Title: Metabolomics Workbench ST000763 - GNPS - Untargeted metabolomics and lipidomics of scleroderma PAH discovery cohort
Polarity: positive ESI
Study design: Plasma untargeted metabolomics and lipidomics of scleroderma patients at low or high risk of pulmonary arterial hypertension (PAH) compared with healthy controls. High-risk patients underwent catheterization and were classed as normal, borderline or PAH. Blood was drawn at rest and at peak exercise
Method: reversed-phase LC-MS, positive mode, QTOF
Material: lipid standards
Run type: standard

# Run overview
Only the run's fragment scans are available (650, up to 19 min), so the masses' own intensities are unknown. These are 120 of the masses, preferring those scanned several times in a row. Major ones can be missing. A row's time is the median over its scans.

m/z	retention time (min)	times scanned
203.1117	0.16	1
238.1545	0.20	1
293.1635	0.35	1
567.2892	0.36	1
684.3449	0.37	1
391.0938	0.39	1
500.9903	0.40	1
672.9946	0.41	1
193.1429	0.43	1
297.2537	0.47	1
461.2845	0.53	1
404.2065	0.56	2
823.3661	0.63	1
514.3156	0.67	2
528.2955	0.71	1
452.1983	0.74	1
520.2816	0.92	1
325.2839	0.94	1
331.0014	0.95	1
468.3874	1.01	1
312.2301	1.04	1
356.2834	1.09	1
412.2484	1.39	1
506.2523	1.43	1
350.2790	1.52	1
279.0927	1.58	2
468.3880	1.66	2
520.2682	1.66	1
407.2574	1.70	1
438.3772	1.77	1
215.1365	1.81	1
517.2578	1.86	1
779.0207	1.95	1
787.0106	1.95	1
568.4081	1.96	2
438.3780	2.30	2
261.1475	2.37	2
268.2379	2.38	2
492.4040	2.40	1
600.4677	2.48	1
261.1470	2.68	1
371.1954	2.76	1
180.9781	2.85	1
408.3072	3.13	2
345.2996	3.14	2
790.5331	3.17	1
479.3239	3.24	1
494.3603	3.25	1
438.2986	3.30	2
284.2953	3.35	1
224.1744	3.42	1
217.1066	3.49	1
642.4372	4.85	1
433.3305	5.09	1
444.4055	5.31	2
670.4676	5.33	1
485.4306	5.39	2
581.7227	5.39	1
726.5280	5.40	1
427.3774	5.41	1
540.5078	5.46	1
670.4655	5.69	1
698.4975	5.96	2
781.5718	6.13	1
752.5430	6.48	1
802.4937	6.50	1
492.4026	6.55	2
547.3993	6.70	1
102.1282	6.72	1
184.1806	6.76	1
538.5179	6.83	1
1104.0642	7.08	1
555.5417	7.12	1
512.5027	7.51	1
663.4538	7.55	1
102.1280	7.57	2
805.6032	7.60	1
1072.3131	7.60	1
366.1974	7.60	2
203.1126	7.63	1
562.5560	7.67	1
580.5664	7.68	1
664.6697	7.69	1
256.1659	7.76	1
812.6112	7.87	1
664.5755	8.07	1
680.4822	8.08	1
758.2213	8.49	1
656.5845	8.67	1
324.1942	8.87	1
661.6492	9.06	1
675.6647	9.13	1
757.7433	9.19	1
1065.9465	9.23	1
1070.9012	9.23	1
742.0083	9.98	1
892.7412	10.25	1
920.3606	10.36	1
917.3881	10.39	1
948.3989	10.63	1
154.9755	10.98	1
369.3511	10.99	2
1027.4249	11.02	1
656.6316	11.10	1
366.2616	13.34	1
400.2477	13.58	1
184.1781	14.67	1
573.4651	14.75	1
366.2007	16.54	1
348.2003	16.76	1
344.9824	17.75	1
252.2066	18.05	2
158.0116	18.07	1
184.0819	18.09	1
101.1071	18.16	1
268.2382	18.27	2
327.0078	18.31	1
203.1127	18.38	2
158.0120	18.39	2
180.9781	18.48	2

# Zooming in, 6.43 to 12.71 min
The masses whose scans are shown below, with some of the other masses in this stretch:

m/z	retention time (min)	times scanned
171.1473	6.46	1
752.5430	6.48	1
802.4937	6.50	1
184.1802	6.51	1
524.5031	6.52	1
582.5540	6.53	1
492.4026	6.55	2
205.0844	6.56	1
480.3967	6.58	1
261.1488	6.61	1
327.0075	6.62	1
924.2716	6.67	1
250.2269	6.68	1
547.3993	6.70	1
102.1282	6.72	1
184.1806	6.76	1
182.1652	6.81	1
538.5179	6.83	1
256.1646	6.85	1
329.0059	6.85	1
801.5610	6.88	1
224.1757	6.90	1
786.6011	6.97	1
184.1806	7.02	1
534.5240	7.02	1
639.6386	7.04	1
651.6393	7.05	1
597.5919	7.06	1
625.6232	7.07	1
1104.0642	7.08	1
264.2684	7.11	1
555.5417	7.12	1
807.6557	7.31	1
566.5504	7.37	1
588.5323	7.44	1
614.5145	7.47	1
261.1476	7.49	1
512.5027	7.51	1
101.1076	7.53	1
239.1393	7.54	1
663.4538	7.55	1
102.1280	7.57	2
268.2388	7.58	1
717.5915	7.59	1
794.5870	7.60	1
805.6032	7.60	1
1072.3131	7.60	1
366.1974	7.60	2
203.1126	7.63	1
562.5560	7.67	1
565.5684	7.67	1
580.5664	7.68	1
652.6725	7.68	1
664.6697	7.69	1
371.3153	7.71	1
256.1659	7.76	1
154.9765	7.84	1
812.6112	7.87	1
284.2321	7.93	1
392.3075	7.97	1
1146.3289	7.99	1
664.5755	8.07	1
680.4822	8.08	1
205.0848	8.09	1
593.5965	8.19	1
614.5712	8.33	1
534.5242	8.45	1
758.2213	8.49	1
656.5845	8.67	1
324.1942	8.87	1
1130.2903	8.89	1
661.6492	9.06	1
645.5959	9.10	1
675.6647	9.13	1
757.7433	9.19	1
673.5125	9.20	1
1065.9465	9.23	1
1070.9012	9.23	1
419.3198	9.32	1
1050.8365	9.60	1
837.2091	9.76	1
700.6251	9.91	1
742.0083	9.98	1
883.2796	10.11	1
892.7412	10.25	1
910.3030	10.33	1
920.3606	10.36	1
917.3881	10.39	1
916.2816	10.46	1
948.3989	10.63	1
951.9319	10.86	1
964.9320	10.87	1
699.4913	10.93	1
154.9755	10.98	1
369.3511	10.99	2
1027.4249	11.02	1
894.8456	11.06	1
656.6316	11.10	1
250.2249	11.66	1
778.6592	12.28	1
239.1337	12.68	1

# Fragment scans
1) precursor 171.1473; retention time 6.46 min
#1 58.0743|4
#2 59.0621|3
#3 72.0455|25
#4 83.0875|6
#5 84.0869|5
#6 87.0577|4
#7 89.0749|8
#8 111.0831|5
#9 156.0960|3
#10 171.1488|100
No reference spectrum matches. Formula: undetermined.

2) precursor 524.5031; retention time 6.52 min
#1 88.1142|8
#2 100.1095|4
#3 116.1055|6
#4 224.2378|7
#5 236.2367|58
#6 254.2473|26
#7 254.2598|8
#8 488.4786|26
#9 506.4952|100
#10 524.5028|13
Probably Cer 33:1;O2, C33H65NO3, as [M+H]+.
Fragment ions:
  224.2378 = C15H30N+
  236.2367 = C16H30N+
  254.2473 = C16H32NO+
  506.4952 = C33H64NO2+
  524.5028 = C33H66NO3+ (precursor)

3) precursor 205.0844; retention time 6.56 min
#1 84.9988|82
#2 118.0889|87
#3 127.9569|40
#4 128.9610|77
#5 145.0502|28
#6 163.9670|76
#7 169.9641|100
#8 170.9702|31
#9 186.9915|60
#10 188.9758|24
Reads as inorganic or metal-containing ion. A better scan would help confirm this.

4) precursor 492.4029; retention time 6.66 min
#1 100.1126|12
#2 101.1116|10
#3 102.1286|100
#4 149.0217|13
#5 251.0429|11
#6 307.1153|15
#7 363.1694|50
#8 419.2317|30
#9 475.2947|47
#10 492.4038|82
Ion formula probably C30H54NO4+. This spectrum alone may not be enough to confirm it.

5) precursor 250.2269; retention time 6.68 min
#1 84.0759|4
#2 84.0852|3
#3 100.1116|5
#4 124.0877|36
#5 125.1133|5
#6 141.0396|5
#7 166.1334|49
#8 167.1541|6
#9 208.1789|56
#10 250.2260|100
Ion C15H28N3+, likely [M+H]+ of C15H27N3; structure open.
Fragment ions:
  100.1116 = C6H14N+
  124.0877 = C6H10N3+
  166.1334 = C9H16N3+
  167.1541 = C10H19N2+
  250.2260 = C15H28N3+ (precursor)

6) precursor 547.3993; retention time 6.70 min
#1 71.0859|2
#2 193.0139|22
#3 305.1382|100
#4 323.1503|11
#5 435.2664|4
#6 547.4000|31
Ion C33H55O6+, likely [M+H]+ of C33H54O6; structure open. Likely class: Benzene and substituted derivatives.
Fragment ions:
  193.0139 = C9H5O5+
  305.1382 = C17H21O5+
  323.1503 = C17H23O6+
  547.4000 = C33H55O6+ (precursor)

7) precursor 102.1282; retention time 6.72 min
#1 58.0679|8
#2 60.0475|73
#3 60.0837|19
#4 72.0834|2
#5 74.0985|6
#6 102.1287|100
Ion formula probably C6H16N+.

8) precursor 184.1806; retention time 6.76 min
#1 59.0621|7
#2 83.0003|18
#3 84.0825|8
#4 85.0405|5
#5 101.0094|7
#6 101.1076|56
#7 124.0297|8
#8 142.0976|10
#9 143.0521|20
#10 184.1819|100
Ion formula probably C10H22N3+. Another ion of the same compound would help confirm this.

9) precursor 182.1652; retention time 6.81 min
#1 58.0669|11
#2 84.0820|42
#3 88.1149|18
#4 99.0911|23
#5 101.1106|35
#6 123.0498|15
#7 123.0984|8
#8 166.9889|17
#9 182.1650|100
Ion C10H20N3+, likely [M+H]+ of C10H19N3; structure open.

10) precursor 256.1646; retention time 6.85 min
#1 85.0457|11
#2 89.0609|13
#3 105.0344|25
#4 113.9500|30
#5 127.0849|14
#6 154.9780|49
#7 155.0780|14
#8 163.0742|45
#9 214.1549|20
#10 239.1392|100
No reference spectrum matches. Formula: undetermined. Neutral losses: NH3 to 239.1392, C2H2O to 214.1549. Small ions: 89.0609 C4H9O2+.

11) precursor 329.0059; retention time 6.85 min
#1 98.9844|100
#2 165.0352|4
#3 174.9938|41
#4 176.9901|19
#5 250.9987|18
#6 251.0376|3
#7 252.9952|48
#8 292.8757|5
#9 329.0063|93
Ion formula probably C9H19Cl3O4P+. The selected precursor is its M+2 isotope peak.

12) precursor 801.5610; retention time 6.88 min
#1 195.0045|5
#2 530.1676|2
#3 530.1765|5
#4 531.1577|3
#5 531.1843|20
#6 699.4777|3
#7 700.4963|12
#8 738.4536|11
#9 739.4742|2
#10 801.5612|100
Ion formula probably C42H83NaO10P+. Another ion of the same compound would help confirm this.

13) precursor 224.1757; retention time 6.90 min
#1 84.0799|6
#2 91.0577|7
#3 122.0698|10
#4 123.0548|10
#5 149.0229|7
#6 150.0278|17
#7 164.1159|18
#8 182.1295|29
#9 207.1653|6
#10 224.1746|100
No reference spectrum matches. Formula: undetermined. Neutral losses: C3H6 to 182.1295. Small ions: 84.0799 C5H10N+. Commonly read as 84.0799 (lysine or pipecolate immonium), though other structures fit.

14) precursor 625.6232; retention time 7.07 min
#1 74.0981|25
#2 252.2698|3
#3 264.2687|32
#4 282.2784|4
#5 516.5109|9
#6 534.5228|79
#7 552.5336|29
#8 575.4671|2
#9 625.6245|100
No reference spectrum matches. Tentative formulas, best first: C39H81N2O3+, score 0.17.

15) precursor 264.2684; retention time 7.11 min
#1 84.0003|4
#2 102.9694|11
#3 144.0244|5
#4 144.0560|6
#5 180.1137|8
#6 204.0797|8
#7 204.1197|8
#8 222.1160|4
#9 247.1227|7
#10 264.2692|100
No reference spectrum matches. Formula: undetermined.

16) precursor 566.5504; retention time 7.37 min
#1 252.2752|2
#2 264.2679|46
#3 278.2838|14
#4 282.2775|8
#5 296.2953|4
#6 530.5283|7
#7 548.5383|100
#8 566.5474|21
Level 3: Cer 36:1;O2 | C36H71NO3 | [M+H]+.
Fragment ions:
  264.2679 = C18H34N+
  278.2838 = C19H36N+
  282.2775 = C18H36NO+
  530.5283 = C36H68NO+
  548.5383 = C36H70NO2+
  566.5474 = C36H72NO3+ (precursor)

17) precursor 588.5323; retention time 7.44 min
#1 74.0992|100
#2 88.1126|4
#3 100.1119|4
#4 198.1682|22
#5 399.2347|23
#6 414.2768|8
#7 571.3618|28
Appears at about the same time as scan 16, and together they fit one molecule, C36H71NO3, as [M+H]+ there and [M+Na]+ here. The ion is then C36H71NNaO3+.

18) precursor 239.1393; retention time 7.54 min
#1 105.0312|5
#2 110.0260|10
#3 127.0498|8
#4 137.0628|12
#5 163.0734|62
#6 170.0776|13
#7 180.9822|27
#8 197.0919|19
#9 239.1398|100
Ion formula probably C12H19N2O3+. Another ion of the same compound would help confirm this. Some main peaks are unassigned, so the spectrum may be mixed.

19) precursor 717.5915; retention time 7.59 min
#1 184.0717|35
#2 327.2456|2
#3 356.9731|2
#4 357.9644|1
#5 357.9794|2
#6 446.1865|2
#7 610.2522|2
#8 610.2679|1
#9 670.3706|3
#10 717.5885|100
Level 3: SM 35:1;O2 | C40H81N2O6P | [M+H]+.

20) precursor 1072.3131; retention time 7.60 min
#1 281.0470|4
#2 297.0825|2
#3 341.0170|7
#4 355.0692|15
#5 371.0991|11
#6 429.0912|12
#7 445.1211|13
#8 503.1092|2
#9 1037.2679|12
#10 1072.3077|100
Reads as siloxane background ion.

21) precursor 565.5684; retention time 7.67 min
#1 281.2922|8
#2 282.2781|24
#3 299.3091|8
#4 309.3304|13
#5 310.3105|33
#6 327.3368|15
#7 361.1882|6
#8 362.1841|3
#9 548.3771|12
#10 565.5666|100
Ion formula probably C36H73N2O2+. This spectrum alone may not be enough to confirm it.
Fragment ions:
  282.2781 = C18H36NO+
  310.3105 = C20H40NO+
  327.3368 = C20H43N2O+
  565.5666 = C36H73N2O2+ (precursor)
Chance of each structure for C36H72N2O2 [M+H]+:
  N-[2-(hexadecanoylamino)ethyl]octadecanamide, CCCCCCCCCCCCCCCCCC(=O)NCCNC(=O)CCCCCCCCCCCCCCC, p=0.10
  CCCCCCCCCCCCCCCC(=O)NCCN(CC)C(=O)CCCCCCCCCCCCCCC (in silico), p=0.04
  none of these, p=0.86

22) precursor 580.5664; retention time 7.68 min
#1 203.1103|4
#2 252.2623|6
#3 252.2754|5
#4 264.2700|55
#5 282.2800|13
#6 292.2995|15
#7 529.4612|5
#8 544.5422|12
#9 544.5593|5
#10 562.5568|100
Cer 18:1;O2/19:0, C37H73NO3, [M+H]+; ceramide by its class-specific fragments.
Fragment ions:
  264.2700 = C18H34N+
  282.2800 = C18H36NO+
  292.2995 = C20H38N+
  544.5422 = C37H70NO+
  562.5568 = C37H72NO2+

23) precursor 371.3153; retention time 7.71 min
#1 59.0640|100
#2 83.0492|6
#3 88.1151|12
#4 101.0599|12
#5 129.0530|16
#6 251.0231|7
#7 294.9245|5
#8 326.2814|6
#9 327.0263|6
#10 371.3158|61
Composition C22H43O4+; not identified further. A better scan would help confirm this.

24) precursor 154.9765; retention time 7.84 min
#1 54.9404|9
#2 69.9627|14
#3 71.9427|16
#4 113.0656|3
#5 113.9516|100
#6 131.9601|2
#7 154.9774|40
Reads as inorganic or metal-containing ion.

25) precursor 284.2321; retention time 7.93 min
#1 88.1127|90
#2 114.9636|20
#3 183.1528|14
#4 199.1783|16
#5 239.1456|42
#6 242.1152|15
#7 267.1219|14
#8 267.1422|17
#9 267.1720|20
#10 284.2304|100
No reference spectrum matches. Formula: undetermined. Small ions: 88.1127 C5H14N+.

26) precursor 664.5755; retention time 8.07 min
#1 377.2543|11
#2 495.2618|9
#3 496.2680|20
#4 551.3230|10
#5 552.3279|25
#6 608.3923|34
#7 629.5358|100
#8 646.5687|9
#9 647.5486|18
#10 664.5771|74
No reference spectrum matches. Formula: undetermined. Neutral losses: NH3 to 647.5486, H2O + NH3 to 629.5358.

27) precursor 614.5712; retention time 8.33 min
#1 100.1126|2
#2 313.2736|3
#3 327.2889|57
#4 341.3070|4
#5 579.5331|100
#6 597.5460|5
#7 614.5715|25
diacylglycerol; DG 17:0_17:0; C37H72O5; [M+NH4]+.
Fragment ions:
  327.2889 = C20H39O3+
  579.5331 = C37H71O4+
  597.5460 = C37H73O5+
  614.5715 = C37H76NO5+ (precursor)

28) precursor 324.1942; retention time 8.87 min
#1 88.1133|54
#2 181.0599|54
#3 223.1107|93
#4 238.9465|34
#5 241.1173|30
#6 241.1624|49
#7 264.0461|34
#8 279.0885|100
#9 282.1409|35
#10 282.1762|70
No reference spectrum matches. Formula: undetermined.

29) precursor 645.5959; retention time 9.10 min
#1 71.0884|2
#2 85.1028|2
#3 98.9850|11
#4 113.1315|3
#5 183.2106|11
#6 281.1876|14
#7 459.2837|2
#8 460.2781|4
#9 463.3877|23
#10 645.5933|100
Ion C39H82O4P+, likely [M+H]+ of C39H81O4P; structure open. Likely class: Organic phosphoric acids and derivatives.
Fragment ions:
  98.9850 = H4O4P+
  113.1315 = C8H17+
  183.2106 = C13H27+
  281.1876 = C13H30O4P+
  463.3877 = C26H56O4P+
  645.5933 = C39H82O4P+ (precursor)
Chance of each structure for C39H81O4P [M+H]+:
  tritridecyl phosphate, CCCCCCCCCCCCCOP(=O)(OCCCCCCCCCCCCC)OCCCCCCCCCCCCC, p=0.13
  tris(11-methyldodecyl) phosphate, CC(C)CCCCCCCCCCOP(=O)(OCCCCCCCCCCC(C)C)OCCCCCCCCCCC(C)C, p=0.11
  tris(10,10-dimethylundecyl) phosphate, CC(C)(C)CCCCCCCCCOP(=O)(OCCCCCCCCCC(C)(C)C)OCCCCCCCCCC(C)(C)C, p=0.11
  tris(2,3,3-trimethyldecan-2-yl) phosphate, CCCCCCCC(C)(C)C(C)(C)OP(=O)(OC(C)(C)C(C)(C)CCCCCCC)OC(C)(C)C(C)(C)CCCCCCC, p=0.04
  none of these, p=0.61

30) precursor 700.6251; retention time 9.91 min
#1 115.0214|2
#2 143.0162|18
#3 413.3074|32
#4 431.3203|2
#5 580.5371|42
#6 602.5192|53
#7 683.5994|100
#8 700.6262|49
Composition C42H86NO4S+; not identified further.
Fragment ions:
  143.0162 = C6H7O2S+
  602.5192 = C35H72NO4S+
  683.5994 = C42H83O4S+
  700.6262 = C42H86NO4S+ (precursor)

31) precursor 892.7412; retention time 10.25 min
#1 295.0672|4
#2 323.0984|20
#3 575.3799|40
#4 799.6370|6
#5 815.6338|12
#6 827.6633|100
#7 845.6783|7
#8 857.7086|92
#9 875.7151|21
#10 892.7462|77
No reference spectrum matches. Formula: undetermined. Neutral losses: NH3 to 875.7151, H2O + NH3 to 857.7086.

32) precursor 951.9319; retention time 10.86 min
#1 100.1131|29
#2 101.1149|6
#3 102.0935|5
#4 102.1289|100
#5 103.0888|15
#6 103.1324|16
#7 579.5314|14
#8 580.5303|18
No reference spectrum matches. Formula: undetermined. Small ions: 102.1289 C6H16N+, 100.1131 C6H14N+.

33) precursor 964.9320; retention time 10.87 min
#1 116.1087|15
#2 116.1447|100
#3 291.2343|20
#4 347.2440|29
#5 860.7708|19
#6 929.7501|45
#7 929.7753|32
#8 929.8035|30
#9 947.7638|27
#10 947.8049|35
Ion formula probably C61H122NO6+. A better scan would help confirm this.

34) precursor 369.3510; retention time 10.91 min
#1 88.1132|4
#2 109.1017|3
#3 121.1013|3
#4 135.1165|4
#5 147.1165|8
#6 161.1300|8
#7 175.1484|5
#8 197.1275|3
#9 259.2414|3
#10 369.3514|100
Ion formula probably C27H45+. A better scan would help confirm this.

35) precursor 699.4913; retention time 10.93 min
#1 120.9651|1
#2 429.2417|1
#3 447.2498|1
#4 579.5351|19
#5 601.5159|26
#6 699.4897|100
Ion C37H73NaO8P+, likely [M+Na]+ of C37H73O8P; structure open. Likely class: Glycerophospholipids.
Fragment ions:
  579.5351 = C35H72NaO4+
  601.5159 = C37H70NaO4+
  699.4897 = C37H73NaO8P+ (precursor)

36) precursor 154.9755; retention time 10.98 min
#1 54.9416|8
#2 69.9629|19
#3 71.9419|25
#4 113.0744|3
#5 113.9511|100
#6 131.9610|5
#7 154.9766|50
Reads as inorganic or metal-containing ion.

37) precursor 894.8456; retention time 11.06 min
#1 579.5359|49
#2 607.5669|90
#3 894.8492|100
Ion C56H112NO6+, likely [M+NH4]+ of C56H108O6; structure open. Likely class: Glycerolipids.
Fragment ions:
  579.5359 = C37H71O4+
  607.5669 = C39H75O4+
  894.8492 = C56H112NO6+ (precursor)

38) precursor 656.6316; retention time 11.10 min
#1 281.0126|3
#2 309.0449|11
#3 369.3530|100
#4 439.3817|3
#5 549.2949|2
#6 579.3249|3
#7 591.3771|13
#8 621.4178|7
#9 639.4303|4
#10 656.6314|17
cholesteryl ester; CE 17:0; C44H78O2; [M+NH4]+.
Fragment ions:
  369.3530 = C27H45+
  656.6314 = C44H82NO2+ (precursor)

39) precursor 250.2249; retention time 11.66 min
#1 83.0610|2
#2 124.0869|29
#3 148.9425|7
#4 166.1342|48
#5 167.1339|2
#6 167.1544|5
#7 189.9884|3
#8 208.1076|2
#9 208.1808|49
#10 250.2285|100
Ion C15H28N3+, likely [M+H]+ of C15H27N3; structure open.
Fragment ions:
  124.0869 = C6H10N3+
  166.1342 = C9H16N3+
  167.1544 = C10H19N2+
  208.1808 = C12H22N3+
  250.2285 = C15H28N3+ (precursor)

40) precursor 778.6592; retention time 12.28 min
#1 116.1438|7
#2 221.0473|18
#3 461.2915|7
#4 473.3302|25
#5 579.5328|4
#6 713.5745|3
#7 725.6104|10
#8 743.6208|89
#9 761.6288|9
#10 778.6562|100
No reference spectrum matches. Formula: undetermined. Neutral losses: H2O + NH3 to 743.6208. Small ions: 116.1438 C7H18N+.

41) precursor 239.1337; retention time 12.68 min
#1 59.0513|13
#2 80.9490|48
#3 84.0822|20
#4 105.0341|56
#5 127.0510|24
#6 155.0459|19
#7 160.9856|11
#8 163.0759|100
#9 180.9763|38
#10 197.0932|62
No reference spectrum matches. Formula: undetermined.

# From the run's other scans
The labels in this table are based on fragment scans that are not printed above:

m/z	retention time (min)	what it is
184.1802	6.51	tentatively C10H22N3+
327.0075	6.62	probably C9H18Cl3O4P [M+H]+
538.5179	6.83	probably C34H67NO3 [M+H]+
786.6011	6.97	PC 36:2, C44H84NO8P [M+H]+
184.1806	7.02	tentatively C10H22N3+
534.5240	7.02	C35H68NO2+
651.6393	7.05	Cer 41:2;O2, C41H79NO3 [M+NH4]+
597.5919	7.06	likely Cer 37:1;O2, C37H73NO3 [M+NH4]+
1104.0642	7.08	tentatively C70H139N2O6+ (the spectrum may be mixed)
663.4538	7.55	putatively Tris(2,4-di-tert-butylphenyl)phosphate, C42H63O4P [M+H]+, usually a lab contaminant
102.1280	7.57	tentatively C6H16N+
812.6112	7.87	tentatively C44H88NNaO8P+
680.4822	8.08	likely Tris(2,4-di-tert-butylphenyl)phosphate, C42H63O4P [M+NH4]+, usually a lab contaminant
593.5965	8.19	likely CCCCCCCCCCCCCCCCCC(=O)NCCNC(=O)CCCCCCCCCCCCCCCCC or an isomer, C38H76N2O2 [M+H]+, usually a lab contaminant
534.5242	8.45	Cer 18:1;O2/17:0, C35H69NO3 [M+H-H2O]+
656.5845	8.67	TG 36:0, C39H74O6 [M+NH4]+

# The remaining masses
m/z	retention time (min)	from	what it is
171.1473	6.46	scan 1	unlabelled
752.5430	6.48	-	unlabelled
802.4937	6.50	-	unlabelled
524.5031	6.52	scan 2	likely Cer 33:1;O2, C33H65NO3 [M+H]+
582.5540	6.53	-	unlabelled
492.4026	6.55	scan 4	tentatively C30H54NO4+
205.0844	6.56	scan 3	probably an inorganic or metal-containing ion
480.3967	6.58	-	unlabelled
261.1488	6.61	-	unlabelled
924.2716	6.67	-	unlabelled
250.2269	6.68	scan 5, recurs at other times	probably C15H27N3 [M+H]+ (perhaps background, or a peak's tail)
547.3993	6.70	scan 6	probably C33H54O6 [M+H]+
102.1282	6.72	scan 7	tentatively C6H16N+
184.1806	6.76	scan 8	tentatively C10H22N3+
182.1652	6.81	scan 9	probably C10H19N3 [M+H]+
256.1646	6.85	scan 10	unlabelled
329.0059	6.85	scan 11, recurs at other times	perhaps an isotope peak of C9H19Cl3O4P+ (perhaps background, or a peak's tail)
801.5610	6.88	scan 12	tentatively C42H83NaO10P+
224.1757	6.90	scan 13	unlabelled
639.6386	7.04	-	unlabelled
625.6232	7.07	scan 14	unlabelled
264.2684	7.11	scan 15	unlabelled
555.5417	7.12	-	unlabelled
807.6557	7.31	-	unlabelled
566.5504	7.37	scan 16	Cer 36:1;O2, C36H71NO3 [M+H]+
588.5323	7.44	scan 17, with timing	probably [M+Na]+ of the molecule that gives 566.5504 (Cer 36:1;O2)
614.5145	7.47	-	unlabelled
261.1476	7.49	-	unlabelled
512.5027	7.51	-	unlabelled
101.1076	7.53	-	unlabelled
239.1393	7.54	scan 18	tentatively C12H19N2O3+ (the spectrum may be mixed)
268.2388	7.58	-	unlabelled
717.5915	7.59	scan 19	SM 35:1;O2, C40H81N2O6P [M+H]+
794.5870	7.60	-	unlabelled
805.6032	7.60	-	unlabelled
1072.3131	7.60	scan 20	probably a siloxane background ion
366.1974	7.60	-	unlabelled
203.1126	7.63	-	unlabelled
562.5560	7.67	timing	probably [M+H-H2O]+ of the molecule that gives 580.5664 (Cer 18:1;O2/19:0)
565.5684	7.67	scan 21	tentatively C36H73N2O2+
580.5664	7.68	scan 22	Cer 18:1;O2/19:0, C37H73NO3 [M+H]+
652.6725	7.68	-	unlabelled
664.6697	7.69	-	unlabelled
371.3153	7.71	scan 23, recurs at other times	probably C22H43O4+ (perhaps background, or a peak's tail)
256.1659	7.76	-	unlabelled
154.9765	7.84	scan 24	probably an inorganic or metal-containing ion
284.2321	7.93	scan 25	unlabelled
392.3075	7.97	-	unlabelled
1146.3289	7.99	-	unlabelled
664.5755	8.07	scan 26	unlabelled
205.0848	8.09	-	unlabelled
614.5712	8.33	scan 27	DG 17:0_17:0, C37H72O5 [M+NH4]+
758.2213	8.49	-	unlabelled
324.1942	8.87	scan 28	unlabelled
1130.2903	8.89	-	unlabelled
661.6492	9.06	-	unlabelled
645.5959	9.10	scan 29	probably C39H81O4P [M+H]+
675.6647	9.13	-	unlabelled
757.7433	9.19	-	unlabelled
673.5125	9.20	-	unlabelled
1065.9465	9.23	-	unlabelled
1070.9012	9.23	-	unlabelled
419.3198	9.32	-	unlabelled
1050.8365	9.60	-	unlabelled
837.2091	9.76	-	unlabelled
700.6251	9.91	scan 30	C42H86NO4S+
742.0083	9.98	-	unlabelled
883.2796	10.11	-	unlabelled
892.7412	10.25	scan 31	unlabelled
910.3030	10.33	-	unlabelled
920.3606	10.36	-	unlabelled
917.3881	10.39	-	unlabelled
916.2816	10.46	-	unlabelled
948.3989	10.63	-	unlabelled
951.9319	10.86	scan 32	unlabelled
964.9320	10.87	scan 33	tentatively C61H122NO6+
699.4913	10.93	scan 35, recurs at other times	probably C37H73O8P [M+Na]+ (perhaps background, or a peak's tail)
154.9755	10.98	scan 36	probably an inorganic or metal-containing ion
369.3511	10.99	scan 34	tentatively C27H45+
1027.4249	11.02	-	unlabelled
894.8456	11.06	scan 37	probably C56H108O6 [M+NH4]+
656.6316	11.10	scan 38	CE 17:0, C44H78O2 [M+NH4]+
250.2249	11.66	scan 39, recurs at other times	probably C15H27N3 [M+H]+ (perhaps background, or a peak's tail)
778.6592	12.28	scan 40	unlabelled
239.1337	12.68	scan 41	unlabelled

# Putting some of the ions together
- At 7.37 min, 2 masses probably come from one molecule, Cer 36:1;O2 (C36H71NO3): 566.5504 [M+H]+ and 588.5323 [M+Na]+.
- At 7.68 min, 2 masses probably come from one molecule, Cer 18:1;O2/19:0 (C37H73NO3): 580.5664 [M+H]+ and 562.5560 [M+H-H2O]+.